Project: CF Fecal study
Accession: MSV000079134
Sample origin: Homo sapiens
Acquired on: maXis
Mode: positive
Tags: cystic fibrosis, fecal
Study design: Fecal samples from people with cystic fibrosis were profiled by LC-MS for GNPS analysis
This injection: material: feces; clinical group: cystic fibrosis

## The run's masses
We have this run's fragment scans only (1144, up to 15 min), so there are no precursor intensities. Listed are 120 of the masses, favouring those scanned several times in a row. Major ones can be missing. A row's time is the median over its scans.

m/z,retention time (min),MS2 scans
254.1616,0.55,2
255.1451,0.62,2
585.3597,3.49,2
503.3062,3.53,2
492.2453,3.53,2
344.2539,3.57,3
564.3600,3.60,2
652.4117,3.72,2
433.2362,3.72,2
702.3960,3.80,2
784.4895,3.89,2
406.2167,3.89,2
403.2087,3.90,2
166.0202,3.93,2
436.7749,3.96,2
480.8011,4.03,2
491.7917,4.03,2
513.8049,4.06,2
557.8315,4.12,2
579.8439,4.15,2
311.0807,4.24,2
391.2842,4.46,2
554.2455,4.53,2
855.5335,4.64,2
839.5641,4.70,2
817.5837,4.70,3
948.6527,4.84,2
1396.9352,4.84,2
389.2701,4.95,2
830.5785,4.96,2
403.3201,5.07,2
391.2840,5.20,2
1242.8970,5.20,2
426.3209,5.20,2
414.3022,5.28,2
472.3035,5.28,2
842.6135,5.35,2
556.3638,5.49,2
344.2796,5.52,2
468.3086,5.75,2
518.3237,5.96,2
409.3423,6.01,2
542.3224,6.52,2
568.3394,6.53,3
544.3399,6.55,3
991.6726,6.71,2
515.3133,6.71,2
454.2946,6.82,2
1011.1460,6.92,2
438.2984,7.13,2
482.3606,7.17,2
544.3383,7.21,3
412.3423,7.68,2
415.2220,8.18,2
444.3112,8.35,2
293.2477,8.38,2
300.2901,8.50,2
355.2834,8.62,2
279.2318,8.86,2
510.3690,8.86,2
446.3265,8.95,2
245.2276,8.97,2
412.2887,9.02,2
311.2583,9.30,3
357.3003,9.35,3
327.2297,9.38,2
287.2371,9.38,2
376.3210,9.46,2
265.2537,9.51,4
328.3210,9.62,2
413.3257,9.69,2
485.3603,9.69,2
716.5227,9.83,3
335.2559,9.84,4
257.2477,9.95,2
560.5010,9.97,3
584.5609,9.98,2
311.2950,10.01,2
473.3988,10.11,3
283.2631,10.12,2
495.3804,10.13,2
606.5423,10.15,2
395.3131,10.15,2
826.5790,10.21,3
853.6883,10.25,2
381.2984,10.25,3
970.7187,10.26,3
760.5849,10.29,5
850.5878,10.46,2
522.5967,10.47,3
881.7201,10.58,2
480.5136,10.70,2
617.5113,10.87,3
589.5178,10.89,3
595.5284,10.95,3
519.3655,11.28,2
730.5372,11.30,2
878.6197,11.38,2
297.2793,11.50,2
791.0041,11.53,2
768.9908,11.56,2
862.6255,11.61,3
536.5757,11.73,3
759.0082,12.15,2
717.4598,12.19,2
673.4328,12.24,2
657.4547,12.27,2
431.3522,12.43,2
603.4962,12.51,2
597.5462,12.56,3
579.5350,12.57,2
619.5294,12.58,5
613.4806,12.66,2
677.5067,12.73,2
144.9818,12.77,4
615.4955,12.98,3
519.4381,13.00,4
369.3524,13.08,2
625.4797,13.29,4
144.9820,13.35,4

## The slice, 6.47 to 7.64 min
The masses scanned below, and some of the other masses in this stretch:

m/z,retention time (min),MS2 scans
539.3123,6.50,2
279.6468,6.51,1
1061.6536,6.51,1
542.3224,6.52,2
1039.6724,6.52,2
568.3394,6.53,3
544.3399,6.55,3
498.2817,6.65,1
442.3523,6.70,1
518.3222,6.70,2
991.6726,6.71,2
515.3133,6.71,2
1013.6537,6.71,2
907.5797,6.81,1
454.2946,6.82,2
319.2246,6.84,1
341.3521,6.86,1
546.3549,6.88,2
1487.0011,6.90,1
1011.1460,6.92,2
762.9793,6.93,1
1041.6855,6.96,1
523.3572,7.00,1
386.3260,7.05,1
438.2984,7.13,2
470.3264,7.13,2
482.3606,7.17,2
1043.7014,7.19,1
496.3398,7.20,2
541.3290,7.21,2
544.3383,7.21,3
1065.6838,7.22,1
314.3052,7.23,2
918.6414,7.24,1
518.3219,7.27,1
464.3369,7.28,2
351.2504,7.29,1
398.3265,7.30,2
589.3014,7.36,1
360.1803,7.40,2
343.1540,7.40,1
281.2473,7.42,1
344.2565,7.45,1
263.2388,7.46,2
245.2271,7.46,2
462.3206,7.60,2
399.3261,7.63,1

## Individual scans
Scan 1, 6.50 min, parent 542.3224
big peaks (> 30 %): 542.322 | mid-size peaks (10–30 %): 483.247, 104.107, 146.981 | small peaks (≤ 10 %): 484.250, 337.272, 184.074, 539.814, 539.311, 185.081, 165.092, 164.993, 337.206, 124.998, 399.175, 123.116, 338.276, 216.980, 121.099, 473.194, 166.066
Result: Likely formula C26H50NO7P ([M+Na]+, ion C26H50NNaO7P+). (p = 0.95). Likely class: Glycerophospholipids.
Annotated peaks:
m/z 104.107 C5H14NO+
m/z 123.116 C9H15+
m/z 146.981 C2H5NaO4P+
m/z 164.993 C2H7NaO5P+
m/z 185.081 C9H13O4+
m/z 483.247 C23H41NaO7P+ loss of C3H9N
m/z 542.322 C26H50NNaO7P+ (precursor)

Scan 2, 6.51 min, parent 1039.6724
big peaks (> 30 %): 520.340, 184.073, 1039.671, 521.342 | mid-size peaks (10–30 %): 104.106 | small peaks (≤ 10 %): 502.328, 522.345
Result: Appears at about the same time as scan 1, and the two masses fit one molecule, C26H50NO7P, as [M+Na]+ there and [2M+H]+ here. The ion is then C52H101N2O14P2+.

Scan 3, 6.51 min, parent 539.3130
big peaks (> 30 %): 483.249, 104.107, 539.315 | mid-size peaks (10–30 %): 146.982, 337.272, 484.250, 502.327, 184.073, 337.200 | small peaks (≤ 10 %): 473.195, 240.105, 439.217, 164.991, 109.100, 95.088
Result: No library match. No formula scored well. Neutral losses: C4H8 to 483.249. By mass alone: 104.107 C5H14NO+.

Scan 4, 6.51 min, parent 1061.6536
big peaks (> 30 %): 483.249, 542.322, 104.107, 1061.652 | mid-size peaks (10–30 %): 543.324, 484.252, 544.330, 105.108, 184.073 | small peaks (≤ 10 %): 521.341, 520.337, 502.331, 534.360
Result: Appears at about the same time as scan 1, and the two masses fit one molecule, C26H50NO7P, as [M+Na]+ there and [2M+Na]+ here. That would make the ion C52H100N2NaO14P2+.

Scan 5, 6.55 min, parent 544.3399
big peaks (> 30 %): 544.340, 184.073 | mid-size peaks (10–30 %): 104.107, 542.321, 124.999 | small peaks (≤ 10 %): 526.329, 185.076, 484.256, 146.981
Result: Probably LPC 20:4, C28H50NO7P, as [M+H]+. (p = 0.88).
Annotated peaks:
m/z 104.107 C5H14NO+
m/z 124.999 C2H6O4P+
m/z 184.073 C5H15NO4P+
m/z 526.329 C28H49NO6P+ loss of H2O
m/z 544.340 C28H51NO7P+ (precursor)

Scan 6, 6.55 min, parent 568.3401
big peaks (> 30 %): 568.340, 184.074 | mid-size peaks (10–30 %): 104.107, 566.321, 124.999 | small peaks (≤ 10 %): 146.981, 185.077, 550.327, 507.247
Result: Probably LPC 22:6, C30H50NO7P, as [M+H]+. (p = 0.86).
Annotated peaks:
m/z 104.107 C5H14NO+
m/z 124.999 C2H6O4P+
m/z 184.074 C5H15NO4P+
m/z 550.327 C30H49NO6P+ loss of H2O
m/z 568.340 C30H51NO7P+ (precursor)

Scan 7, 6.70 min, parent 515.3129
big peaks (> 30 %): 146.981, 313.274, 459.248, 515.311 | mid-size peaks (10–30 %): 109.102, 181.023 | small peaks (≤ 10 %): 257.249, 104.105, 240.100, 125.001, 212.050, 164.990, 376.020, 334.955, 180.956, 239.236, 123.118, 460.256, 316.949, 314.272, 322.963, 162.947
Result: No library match. No formula scored well. Neutral losses: C4H8 to 459.248. By mass alone: 109.102 C8H13+.

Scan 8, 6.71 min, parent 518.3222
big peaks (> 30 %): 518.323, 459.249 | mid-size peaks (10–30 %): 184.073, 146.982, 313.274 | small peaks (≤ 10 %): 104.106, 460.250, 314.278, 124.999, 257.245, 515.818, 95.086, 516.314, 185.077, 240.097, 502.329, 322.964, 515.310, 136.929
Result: A weak lead: LPC 16:0, C24H50NO7P, [M+Na]+. (p = 0.69).
Annotated peaks:
m/z 104.106 C5H14NO+
m/z 146.982 C2H5NaO4P+
m/z 313.274 C19H37O3+
m/z 459.249 C21H41NaO7P+ loss of C3H9N
m/z 518.323 C24H50NNaO7P+ (precursor)

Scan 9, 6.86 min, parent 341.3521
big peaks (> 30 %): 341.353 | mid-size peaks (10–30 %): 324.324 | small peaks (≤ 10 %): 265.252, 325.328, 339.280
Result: Best ion formula, uncertain: C21H45N2O+.

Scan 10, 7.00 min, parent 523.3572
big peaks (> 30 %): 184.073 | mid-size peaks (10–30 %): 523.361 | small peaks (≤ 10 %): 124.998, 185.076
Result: Best ion formula, uncertain: C26H53NO7P+. (p = 0.89) Likely class: Glycerophospholipids. The selected precursor is its M+1 isotope peak.

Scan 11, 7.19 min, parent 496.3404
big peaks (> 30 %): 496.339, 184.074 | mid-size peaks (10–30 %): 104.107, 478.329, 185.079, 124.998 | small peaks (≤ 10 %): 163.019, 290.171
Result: LPC 16:0, C24H50NO7P, [M+H]+; lysophosphatidylcholine by its class-specific fragments.
Annotated peaks:
m/z 104.107 C5H14NO+
m/z 184.074 C5H15NO4P+
m/z 478.329 C24H49NO6P+ loss of H2O
m/z 496.339 C24H51NO7P+ (precursor)

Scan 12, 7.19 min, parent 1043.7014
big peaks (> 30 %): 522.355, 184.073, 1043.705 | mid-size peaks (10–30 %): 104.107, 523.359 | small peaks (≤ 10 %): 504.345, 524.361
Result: Ion formula C52H105N2O14P2+; adduct and structure open. Much of the strong signal is not assigned to this ion.

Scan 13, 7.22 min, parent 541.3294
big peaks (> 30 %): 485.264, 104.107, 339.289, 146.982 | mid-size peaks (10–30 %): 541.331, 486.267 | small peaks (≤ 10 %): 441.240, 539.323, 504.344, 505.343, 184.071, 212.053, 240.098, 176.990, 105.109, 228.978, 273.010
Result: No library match. No formula scored well. Neutral losses: C4H8 to 485.264. By mass alone: 104.107 C5H14NO+.

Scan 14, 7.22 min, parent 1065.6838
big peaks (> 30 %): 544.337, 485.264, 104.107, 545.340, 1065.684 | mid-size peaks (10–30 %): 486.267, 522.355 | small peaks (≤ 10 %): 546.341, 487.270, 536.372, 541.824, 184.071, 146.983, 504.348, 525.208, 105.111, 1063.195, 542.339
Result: Ion formula C52H104N2NaO14P2+; adduct and structure open. (p = 0.97). Likely class: Glycerophospholipids.
Annotated peaks:
m/z 104.107 C5H14NO+
m/z 1065.684 C52H104N2NaO14P2+ (precursor)

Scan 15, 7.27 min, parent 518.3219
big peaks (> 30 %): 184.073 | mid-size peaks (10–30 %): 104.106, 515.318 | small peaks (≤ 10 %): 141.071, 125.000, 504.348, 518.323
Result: Elutes with scan 11, and together they fit one molecule, C24H50NO7P, as [M+H]+ there and [M+Na]+ here. The ion is then C24H50NNaO7P+.

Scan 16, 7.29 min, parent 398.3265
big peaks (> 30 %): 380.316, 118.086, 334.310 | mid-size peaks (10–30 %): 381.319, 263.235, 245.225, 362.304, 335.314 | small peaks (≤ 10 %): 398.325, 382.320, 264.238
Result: Ion formula C23H44NO4+; adduct and structure open. (p = 1.00). Likely class: Carboxylic acids and derivatives.
Annotated peaks:
m/z 118.086 C5H12NO2+
m/z 334.310 C22H40NO+ loss of CH2O2 + H2O
m/z 362.304 C23H40NO2+ loss of 2 H2O
m/z 380.316 C23H42NO3+ loss of H2O
m/z 398.325 C23H44NO4+ (precursor)

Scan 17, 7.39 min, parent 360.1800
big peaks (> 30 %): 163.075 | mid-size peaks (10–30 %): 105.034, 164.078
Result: Tentatively Di(propylene glycol) dibenzoate, CC(COCC(C)OC(=O)c1ccccc1)OC(=O)c1ccccc1 (C20H22O5, [M+NH4]+). (p = 0.63). Likely class: Benzene and substituted derivatives.
Annotated peaks:
m/z 105.034 C7H5O+
m/z 163.075 C10H11O2+ loss of C10H15NO3
Ranked candidates for C20H22O5 [M+NH4]+:
Di(propylene glycol) dibenzoate, CC(COCC(C)OC(=O)c1ccccc1)OC(=O)c1ccccc1 0.63
2-(2-benzoyloxypropoxy)propyl benzoate, CC(COC(=O)c1ccccc1)OCC(C)OC(=O)c1ccccc1 0.14
2-(1-benzoyloxypropan-2-yloxy)propyl benzoate, CC(COC(=O)c1ccccc1)OC(C)COC(=O)c1ccccc1 0.06
3-(3-benzoyloxypropoxy)propyl benzoate, O=C(OCCCOCCCOC(=O)c1ccccc1)c1ccccc1 0.04
other 0.13

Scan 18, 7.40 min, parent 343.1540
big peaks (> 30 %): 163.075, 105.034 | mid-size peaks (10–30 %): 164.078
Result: Elutes with scan 17, and the two masses fit one molecule, C20H22O5, as [M+NH4]+ there and [M+H]+ here. Tentatively Di(propylene glycol) dibenzoate, CC(COCC(C)OC(=O)c1ccccc1)OC(=O)c1ccccc1 (C20H22O5, [M+H]+). (p = 0.61). Likely class: Benzene and substituted derivatives.
Annotated peaks:
m/z 105.034 C7H5O+
m/z 163.075 C10H11O2+ loss of C10H12O3
Ranked candidates for C20H22O5 [M+H]+:
Di(propylene glycol) dibenzoate, CC(COCC(C)OC(=O)c1ccccc1)OC(=O)c1ccccc1 0.61
2-(2-benzoyloxypropoxy)propyl benzoate, CC(COC(=O)c1ccccc1)OCC(C)OC(=O)c1ccccc1 0.11
3-(3-benzoyloxypropoxy)propyl benzoate, O=C(OCCCOCCCOC(=O)c1ccccc1)c1ccccc1 0.10
2-(1-benzoyloxypropan-2-yloxy)propyl benzoate, CC(COC(=O)c1ccccc1)OC(C)COC(=O)c1ccccc1 0.09
other 0.09

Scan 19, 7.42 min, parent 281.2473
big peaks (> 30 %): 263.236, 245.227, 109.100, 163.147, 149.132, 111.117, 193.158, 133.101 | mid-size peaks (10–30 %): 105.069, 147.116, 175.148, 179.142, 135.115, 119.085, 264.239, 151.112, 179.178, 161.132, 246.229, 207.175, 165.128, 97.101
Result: Ion formula C18H33O2+; adduct and structure open. (p = 1.00).
Annotated peaks:
m/z 97.101 C7H13+ loss of C11H20O2
m/z 105.069 C8H9+
m/z 111.117 C8H15+ loss of C10H18O2
m/z 119.085 C9H11+
m/z 133.101 C10H13+
m/z 147.116 C11H15+
m/z 149.132 C11H17+ loss of C7H16O2
m/z 151.112 C10H15O+ loss of C8H18O
m/z 165.128 C11H17O+ loss of C7H16O
m/z 179.142 C12H19O+ loss of C6H14O
m/z 193.158 C13H21O+ loss of C5H12O
m/z 245.227 C18H29+ loss of 2 H2O
m/z 263.236 C18H31O+ loss of H2O

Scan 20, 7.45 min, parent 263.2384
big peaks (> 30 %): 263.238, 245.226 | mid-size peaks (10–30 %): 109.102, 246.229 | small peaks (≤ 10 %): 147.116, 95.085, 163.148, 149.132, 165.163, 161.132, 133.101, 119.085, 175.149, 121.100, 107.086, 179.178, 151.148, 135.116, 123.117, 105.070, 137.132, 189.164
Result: Ion formula C18H31O+; adduct and structure open. (p = 1.00). Likely class: Fatty Acyls.
Annotated peaks:
m/z 95.085 C7H11+ loss of C11H20O
m/z 105.070 C8H9+ loss of C10H22O
m/z 107.086 C8H11+ loss of C10H20O
m/z 109.102 C8H13+ loss of C10H18O
m/z 119.085 C9H11+ loss of C9H20O
m/z 121.100 C9H13+ loss of C9H18O
m/z 123.117 C9H15+ loss of C9H16O
m/z 133.101 C10H13+ loss of C8H18O
m/z 135.116 C10H15+ loss of C8H16O
m/z 137.132 C10H17+ loss of C8H14O
m/z 147.116 C11H15+ loss of C7H16O
m/z 149.132 C11H17+ loss of C7H14O
m/z 151.148 C11H19+ loss of C7H12O
m/z 161.132 C12H17+ loss of C6H14O
m/z 163.148 C12H19+ loss of C6H12O
m/z 165.163 C12H21+ loss of C6H10O
m/z 175.149 C13H19+ loss of C5H12O
m/z 189.164 C14H21+ loss of C4H10O
m/z 245.226 C18H29+ loss of H2O
m/z 263.238 C18H31O+ (precursor)

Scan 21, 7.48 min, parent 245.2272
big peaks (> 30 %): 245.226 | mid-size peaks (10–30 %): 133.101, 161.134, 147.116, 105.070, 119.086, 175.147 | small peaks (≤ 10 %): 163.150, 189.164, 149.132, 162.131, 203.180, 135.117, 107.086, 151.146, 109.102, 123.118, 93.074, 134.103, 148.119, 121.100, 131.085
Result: Ion formula C18H29+; adduct and structure open. (p = 0.97).
Annotated peaks:
m/z 105.070 C8H9+ loss of C10H20
m/z 107.086 C8H11+ loss of C10H18
m/z 109.102 C8H13+ loss of C10H16
m/z 119.086 C9H11+ loss of C9H18
m/z 121.100 C9H13+ loss of C9H16
m/z 123.118 C9H15+ loss of C9H14
m/z 131.085 C10H11+ loss of C8H18
m/z 133.101 C10H13+ loss of C8H16
m/z 135.117 C10H15+ loss of C8H14
m/z 147.116 C11H15+ loss of C7H14
m/z 149.132 C11H17+ loss of C7H12
m/z 175.147 C13H19+ loss of C5H10
m/z 189.164 C14H21+ loss of C4H8
m/z 245.226 C18H29+ (precursor)

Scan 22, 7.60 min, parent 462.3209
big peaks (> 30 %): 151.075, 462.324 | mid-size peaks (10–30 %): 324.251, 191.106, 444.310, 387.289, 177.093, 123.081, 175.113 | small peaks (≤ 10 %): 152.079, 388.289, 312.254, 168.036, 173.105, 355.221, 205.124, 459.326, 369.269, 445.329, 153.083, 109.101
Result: Likely formula C27H43NO5 ([M+H]+, ion C27H44NO5+). (p = 0.96).
Annotated peaks:
m/z 109.101 C8H13+
m/z 123.081 C8H11O+
m/z 151.075 C9H11O2+
m/z 191.106 C12H15O2+
m/z 312.254 C18H34NO3+ loss of C9H10O2
m/z 324.251 C19H34NO3+ loss of C8H10O2
m/z 387.289 C25H39O3+ loss of C2H5NO2
m/z 444.310 C27H42NO4+ loss of H2O
m/z 462.324 C27H44NO5+ (precursor)
Ranked candidates for C27H43NO5 [M+H]+:
Cc1c(O)cc2c(c1C)OC(C)(CCCC(C)CCCC(C)CCC(=O)NCC(=O)O)CC2 (in silico) 0.20
other 0.80

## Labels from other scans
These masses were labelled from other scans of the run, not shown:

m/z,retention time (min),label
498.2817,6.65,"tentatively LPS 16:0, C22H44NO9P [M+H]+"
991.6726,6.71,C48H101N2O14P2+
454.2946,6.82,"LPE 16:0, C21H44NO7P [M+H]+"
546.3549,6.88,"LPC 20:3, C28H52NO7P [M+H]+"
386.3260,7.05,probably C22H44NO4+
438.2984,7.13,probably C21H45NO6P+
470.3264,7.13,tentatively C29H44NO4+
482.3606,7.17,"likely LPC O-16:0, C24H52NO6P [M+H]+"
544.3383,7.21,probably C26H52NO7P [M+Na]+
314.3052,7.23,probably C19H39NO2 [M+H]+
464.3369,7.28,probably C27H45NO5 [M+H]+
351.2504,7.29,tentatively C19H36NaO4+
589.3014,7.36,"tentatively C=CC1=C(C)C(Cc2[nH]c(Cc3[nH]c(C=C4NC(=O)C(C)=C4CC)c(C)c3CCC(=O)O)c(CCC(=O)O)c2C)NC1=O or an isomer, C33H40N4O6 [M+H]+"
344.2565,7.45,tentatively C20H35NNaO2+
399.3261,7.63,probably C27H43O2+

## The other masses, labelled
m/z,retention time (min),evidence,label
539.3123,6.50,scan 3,unknown
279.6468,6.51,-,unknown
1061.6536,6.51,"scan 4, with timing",probably [2M+Na]+ of the molecule that gives 542.3224 (C26H50NO7P)
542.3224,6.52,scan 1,probably C26H50NO7P [M+Na]+
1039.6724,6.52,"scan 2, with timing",probably [2M+H]+ of the molecule that gives 542.3224 (C26H50NO7P)
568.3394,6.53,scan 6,"likely LPC 22:6, C30H50NO7P [M+H]+"
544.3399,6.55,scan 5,"likely LPC 20:4, C28H50NO7P [M+H]+"
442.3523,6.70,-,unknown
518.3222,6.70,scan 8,"tentatively LPC 16:0, C24H50NO7P [M+Na]+"
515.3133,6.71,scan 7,unknown
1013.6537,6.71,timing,probably [2M+Na]+ of the molecule that gives 518.3222 (tentatively LPC 16:0)
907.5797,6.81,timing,probably [2M+H]+ of the molecule that gives 454.2946 (LPE 16:0)
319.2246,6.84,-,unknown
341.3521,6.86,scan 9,tentatively C21H45N2O+
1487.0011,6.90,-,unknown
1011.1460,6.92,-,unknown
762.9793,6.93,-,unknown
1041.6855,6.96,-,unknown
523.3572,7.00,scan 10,perhaps an isotope peak of C26H53NO7P+
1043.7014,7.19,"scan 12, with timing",probably [2M+H]+ of the molecule that gives 544.3383 (C26H52NO7P)
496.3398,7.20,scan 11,"LPC 16:0, C24H50NO7P [M+H]+"
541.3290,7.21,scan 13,unknown
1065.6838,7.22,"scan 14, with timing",probably [2M+Na]+ of the molecule that gives 544.3383 (C26H52NO7P)
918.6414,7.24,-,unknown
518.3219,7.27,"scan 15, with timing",probably [M+Na]+ of the molecule that gives 496.3398 (LPC 16:0)
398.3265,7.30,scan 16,C23H44NO4+
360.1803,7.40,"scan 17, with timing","probably [M+NH4]+ of the molecule that gives 343.1540 (tentatively Di(propylene glycol) dibenzoate), usually a lab contaminant"
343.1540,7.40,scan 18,"tentatively Di(propylene glycol) dibenzoate, C20H22O5 [M+H]+, usually a lab contaminant"
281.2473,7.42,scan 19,C18H33O2+
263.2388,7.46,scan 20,C18H31O+
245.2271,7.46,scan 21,C18H29+
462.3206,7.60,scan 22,probably C27H43NO5 [M+H]+

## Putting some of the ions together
- At 6.52 min, 3 masses probably come from one molecule, C26H50NO7P: 542.3224 [M+Na]+, 1039.6724 [2M+H]+ and 1061.6536 [2M+Na]+.
- At 6.70 min, 2 masses probably come from one molecule, tentatively LPC 16:0 (C24H50NO7P): 518.3222 [M+Na]+ and 1013.6537 [2M+Na]+.
- At 6.82 min, 2 masses probably come from one molecule, LPE 16:0 (C21H44NO7P): 454.2946 [M+H]+ and 907.5797 [2M+H]+.
- At 7.20 min, 2 masses probably come from one molecule, LPC 16:0 (C24H50NO7P): 496.3398 [M+H]+ and 518.3219 [M+Na]+.
- At 7.21 min, 3 masses probably come from one molecule, C26H52NO7P: 544.3383 [M+Na]+, 1043.7014 [2M+H]+ and 1065.6838 [2M+Na]+.
- At 7.40 min, 2 masses probably come from one molecule, tentatively Di(propylene glycol) dibenzoate (C20H22O5), usually a lab contaminant: 343.1540 [M+H]+ and 360.1803 [M+NH4]+.